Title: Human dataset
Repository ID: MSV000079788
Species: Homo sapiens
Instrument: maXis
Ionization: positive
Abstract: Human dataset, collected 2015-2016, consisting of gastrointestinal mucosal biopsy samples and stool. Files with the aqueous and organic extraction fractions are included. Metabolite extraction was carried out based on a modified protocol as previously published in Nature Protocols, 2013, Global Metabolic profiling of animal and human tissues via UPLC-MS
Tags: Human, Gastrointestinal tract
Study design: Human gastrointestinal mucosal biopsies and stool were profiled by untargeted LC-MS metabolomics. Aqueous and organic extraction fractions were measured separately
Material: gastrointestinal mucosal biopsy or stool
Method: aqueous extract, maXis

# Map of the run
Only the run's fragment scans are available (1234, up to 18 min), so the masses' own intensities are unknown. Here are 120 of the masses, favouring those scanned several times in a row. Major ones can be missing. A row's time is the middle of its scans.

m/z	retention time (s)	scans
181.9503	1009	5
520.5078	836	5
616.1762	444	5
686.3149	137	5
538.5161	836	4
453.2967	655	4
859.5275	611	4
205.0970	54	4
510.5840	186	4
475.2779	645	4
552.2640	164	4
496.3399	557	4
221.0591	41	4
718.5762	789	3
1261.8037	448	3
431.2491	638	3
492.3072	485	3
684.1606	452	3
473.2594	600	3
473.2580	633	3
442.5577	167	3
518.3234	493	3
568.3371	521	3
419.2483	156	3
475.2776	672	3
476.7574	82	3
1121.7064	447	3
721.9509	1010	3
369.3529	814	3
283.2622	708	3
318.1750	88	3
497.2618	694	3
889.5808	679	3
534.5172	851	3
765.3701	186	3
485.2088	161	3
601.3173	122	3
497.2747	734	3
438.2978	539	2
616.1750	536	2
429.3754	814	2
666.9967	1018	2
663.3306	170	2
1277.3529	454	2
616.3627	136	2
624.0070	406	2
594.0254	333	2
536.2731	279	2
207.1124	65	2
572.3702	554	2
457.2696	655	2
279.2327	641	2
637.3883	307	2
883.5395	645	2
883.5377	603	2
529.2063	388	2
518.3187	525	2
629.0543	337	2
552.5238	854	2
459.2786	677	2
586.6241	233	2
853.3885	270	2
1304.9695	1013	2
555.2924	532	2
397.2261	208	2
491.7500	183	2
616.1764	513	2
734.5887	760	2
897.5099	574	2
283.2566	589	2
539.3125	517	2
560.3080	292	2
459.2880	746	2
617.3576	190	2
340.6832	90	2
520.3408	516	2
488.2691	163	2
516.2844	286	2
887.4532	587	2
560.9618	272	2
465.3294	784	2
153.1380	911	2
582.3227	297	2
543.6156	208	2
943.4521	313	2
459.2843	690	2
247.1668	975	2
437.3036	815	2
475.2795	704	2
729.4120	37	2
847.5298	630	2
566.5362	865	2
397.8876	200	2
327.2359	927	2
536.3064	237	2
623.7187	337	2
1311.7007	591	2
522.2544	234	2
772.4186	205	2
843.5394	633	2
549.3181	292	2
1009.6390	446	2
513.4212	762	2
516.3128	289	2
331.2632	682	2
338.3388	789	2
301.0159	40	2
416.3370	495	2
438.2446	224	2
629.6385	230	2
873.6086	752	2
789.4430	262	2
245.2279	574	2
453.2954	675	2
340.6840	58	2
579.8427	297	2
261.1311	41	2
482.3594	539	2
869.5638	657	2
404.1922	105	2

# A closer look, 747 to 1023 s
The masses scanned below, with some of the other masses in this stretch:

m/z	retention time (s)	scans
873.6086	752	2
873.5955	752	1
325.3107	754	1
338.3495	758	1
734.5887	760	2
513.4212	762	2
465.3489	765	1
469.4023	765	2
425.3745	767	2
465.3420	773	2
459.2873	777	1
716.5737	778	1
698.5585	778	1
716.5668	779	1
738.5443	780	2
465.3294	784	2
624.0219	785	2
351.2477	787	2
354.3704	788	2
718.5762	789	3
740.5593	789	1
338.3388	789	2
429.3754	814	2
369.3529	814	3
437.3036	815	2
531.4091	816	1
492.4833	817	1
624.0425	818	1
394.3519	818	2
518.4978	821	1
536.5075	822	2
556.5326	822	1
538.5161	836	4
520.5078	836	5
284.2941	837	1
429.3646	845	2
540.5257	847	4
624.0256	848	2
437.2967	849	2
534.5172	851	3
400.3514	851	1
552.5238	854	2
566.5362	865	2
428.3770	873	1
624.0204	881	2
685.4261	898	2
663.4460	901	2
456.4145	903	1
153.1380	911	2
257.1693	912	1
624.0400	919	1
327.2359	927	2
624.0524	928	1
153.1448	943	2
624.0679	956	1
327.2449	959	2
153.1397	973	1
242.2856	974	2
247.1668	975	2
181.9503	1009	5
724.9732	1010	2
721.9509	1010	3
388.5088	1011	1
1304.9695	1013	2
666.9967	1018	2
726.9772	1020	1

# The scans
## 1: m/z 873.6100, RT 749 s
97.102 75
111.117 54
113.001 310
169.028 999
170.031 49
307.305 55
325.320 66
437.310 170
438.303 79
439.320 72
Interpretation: Ion formula probably C50H86N2O8P+. Another ion of the same compound would help confirm this.
Fragment ions: 97.102 C7H13+; 111.117 C8H15+; 325.320 C20H41N2O+

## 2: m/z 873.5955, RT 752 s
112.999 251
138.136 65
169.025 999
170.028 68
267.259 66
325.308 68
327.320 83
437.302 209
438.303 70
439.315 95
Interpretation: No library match. No confident formula.

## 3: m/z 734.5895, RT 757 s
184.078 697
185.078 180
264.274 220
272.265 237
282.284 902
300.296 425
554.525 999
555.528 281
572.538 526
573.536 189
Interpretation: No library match. No confident formula. Neutral losses: C6H10O5 to 572.538, C6H12O6 to 554.525.

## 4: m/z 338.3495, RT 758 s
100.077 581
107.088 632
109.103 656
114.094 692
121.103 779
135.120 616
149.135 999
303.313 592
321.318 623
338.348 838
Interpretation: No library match. No confident formula. Neutral losses: H2O + NH3 to 303.313.

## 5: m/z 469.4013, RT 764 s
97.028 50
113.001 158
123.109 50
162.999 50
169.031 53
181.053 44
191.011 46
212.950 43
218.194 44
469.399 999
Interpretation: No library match. No confident formula.

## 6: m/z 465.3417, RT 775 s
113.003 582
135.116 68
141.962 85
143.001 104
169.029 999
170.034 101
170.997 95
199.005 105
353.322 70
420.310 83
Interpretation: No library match. No confident formula. Small ions: 135.116 C10H15+.

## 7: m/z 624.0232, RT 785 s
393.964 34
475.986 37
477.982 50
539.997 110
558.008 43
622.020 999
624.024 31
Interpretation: Likely inorganic or metal-containing ion. This scan alone may not settle the call.

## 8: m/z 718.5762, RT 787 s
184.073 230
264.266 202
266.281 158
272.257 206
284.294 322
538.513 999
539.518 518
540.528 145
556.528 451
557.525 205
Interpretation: Ion formula C40H80NO9+; adduct and structure open.
Fragment ions: 272.257 C16H34NO2+; 284.294 C18H38NO+; 539.518 C38H67O+; 540.528 C38H68O+•; 556.528 C34H70NO4+; 557.525 C38H69O2+

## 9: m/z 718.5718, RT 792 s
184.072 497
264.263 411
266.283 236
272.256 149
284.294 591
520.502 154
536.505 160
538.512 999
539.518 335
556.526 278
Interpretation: Likely the lipid PC O-32:1 (C40H80NO7P, [M+H]+). This scan alone may not settle the call.
Fragment ions: 184.072 C5H15NO4P+; 266.283 C18H36N+; 272.256 C16H34NO2+; 284.294 C18H38NO+; 536.505 C34H66NO3+; 556.526 C34H70NO4+

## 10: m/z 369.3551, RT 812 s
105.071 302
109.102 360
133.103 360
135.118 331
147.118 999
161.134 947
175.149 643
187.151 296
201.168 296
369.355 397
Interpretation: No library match. No confident formula. Small ions: 109.102 C8H13+.

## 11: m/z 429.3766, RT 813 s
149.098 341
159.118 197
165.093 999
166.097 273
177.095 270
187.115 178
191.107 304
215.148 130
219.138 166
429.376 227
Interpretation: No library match. No confident formula.

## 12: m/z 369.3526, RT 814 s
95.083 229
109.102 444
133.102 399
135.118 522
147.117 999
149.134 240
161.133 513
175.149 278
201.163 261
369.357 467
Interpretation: Ion formula C27H45+; adduct and structure open. This scan alone may not settle the call.

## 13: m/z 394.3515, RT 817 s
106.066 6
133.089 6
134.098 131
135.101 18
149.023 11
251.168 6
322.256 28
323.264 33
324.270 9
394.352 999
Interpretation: Ion formula probably C21H48NO5+. This spectrum alone may not be enough to confirm it.

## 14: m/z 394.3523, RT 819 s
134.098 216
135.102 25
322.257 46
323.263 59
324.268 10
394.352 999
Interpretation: Ion formula probably C21H48NO5+. This spectrum alone may not be enough to confirm it.

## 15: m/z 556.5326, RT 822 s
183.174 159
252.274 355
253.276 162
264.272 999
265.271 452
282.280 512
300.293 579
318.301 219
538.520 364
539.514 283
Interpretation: Ion formula probably C34H70NO4+. Some main peaks are unassigned, so the spectrum may be mixed.

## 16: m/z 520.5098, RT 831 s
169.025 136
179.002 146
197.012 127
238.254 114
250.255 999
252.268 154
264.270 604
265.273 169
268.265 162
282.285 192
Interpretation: Ion formula probably C34H66NO2+. This scan alone may not settle the call.

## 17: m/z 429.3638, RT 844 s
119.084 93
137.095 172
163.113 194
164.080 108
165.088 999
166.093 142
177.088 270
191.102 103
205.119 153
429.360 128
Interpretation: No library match. No confident formula.

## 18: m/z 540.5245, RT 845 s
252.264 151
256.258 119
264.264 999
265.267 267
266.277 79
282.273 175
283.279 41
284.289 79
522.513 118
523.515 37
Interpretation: Ion formula probably C34H68NO3+. The selected precursor is its M+2 isotope peak.

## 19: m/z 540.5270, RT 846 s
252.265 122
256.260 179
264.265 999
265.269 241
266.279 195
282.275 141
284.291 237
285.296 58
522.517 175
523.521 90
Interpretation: Ion formula C34H68NO3+; adduct and structure open. The selected precursor is its M+2 isotope peak.

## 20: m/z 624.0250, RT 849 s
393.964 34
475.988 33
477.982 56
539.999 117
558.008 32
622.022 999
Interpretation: Likely inorganic or metal-containing ion. This scan alone may not settle the call.

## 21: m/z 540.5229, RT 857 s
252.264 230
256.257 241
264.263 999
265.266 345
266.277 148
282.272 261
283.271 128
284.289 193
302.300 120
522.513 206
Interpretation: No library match. No confident formula. Neutral losses: H2O to 522.513.

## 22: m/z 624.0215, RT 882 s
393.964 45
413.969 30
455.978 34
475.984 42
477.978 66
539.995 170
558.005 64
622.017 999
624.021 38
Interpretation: Likely inorganic or metal-containing ion.

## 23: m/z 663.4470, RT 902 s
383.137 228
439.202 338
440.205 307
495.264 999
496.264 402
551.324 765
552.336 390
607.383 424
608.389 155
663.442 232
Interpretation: Tentatively Tris(2,4-di-tert-butylphenyl)phosphate, CC(C)(C)c1ccc(OP(=O)(Oc2ccc(C(C)(C)C)cc2C(C)(C)C)Oc2ccc(C(C)(C)C)cc2C(C)(C)C)c(C(C)(C)C)c1 (C42H63O4P, [M+H]+).
Fragment ions: 383.137 C22H24O4P+; 439.202 C26H32O4P+; 495.264 C30H40O4P+; 551.324 C34H48O4P+; 552.336 C34H49O4P+•
Chance of each structure for C42H63O4P [M+H]+: Tris(2,4-di-tert-butylphenyl)phosphate, CC(C)(C)c1ccc(OP(=O)(Oc2ccc(C(C)(C)C)cc2C(C)(C)C)Oc2ccc(C(C)(C)C)cc2C(C)(C)C)c(C(C)(C)C)c1 (0.60); not listed (0.40)

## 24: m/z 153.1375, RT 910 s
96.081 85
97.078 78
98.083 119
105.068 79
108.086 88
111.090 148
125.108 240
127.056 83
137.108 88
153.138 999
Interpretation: Ion formula probably C9H17N2+. This scan alone may not settle the call.

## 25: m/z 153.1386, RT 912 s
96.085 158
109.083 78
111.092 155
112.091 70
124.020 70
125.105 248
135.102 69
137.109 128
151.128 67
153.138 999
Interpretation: Ion formula probably C9H17N2+. This scan alone may not settle the call.

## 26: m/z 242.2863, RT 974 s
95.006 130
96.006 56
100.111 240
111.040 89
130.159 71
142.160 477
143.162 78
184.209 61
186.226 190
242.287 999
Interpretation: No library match. No confident formula. Small ions: 130.159 C8H20N+.

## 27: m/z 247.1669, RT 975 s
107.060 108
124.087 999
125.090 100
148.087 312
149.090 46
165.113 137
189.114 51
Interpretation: Ion formula probably C12H19N6+.
Fragment ions: 107.060 C6H7N2+; 124.087 C6H10N3+; 148.087 C8H10N3+; 165.113 C8H13N4+; 189.114 C10H13N4+

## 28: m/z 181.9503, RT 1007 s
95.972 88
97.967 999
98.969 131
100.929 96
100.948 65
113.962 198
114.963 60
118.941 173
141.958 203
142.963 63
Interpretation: Likely inorganic or metal-containing ion.

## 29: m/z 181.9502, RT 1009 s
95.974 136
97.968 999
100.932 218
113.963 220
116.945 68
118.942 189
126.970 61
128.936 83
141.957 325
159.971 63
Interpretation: Likely inorganic or metal-containing ion.

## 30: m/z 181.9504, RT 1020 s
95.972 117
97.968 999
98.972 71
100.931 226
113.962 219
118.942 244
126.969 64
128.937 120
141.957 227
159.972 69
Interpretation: Likely inorganic or metal-containing ion.

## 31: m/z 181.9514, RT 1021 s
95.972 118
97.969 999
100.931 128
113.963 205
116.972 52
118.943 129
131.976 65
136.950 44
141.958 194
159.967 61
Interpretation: Likely inorganic or metal-containing ion.

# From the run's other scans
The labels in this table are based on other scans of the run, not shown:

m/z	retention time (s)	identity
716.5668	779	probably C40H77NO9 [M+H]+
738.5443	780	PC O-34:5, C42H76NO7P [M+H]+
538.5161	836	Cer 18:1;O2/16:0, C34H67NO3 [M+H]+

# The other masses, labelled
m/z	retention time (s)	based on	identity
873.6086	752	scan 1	tentatively C50H86N2O8P+
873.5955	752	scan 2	unknown
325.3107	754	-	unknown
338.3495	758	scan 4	unknown
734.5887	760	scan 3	unknown
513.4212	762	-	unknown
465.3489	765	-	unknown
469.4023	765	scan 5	unknown
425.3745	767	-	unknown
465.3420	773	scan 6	unknown
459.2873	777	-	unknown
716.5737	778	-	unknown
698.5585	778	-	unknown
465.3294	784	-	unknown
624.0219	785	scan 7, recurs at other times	probably an inorganic or metal-containing ion (perhaps background, or a peak's tail)
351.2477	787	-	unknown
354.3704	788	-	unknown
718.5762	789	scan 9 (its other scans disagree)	likely PC O-32:1, C40H80NO7P [M+H]+
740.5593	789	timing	probably [M+Na]+ of the molecule that gives 718.5762 (likely PC O-32:1)
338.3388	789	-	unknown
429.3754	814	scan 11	unknown
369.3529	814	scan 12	probably C27H45+
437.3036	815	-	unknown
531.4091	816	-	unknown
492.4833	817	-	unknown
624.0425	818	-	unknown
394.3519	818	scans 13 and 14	tentatively C21H48NO5+
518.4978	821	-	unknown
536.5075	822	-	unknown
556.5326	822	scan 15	tentatively C34H70NO4+ (the spectrum may be mixed)
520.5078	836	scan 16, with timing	probably [M+H-H2O]+ of the molecule that gives 538.5161 (Cer 18:1;O2/16:0)
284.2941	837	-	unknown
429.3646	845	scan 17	unknown
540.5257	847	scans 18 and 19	perhaps an isotope peak of C34H68NO3+
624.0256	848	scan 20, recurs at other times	probably an inorganic or metal-containing ion (perhaps background, or a peak's tail)
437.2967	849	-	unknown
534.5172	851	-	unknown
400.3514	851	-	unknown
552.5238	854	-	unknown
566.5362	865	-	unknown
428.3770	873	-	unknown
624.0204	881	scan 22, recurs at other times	probably an inorganic or metal-containing ion (perhaps background, or a peak's tail)
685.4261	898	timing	probably [M+Na]+ of the molecule that gives 663.4460 (tentatively Tris(2,4-di-tert-butylphenyl)phosphate), usually a lab contaminant
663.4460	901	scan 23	tentatively Tris(2,4-di-tert-butylphenyl)phosphate, C42H63O4P [M+H]+, usually a lab contaminant
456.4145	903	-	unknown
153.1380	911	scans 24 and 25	tentatively C9H17N2+
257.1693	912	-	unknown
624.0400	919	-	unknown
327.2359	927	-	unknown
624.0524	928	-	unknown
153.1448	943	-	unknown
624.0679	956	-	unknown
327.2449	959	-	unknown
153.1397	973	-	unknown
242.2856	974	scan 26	unknown
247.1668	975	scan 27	tentatively C12H19N6+
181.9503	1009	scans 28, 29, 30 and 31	probably an inorganic or metal-containing ion
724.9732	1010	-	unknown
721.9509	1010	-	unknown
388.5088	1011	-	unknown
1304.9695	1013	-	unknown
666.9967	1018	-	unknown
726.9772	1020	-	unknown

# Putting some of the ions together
- At 789 s, 2 masses probably come from one molecule, likely PC O-32:1 (C40H80NO7P): 718.5762 [M+H]+ and 740.5593 [M+Na]+.
- At 836 s, 2 masses probably come from one molecule, Cer 18:1;O2/16:0 (C34H67NO3): 538.5161 [M+H]+ and 520.5078 [M+H-H2O]+.
- At 901 s, 2 masses probably come from one molecule, tentatively Tris(2,4-di-tert-butylphenyl)phosphate (C42H63O4P), usually a lab contaminant: 663.4460 [M+H]+ and 685.4261 [M+Na]+.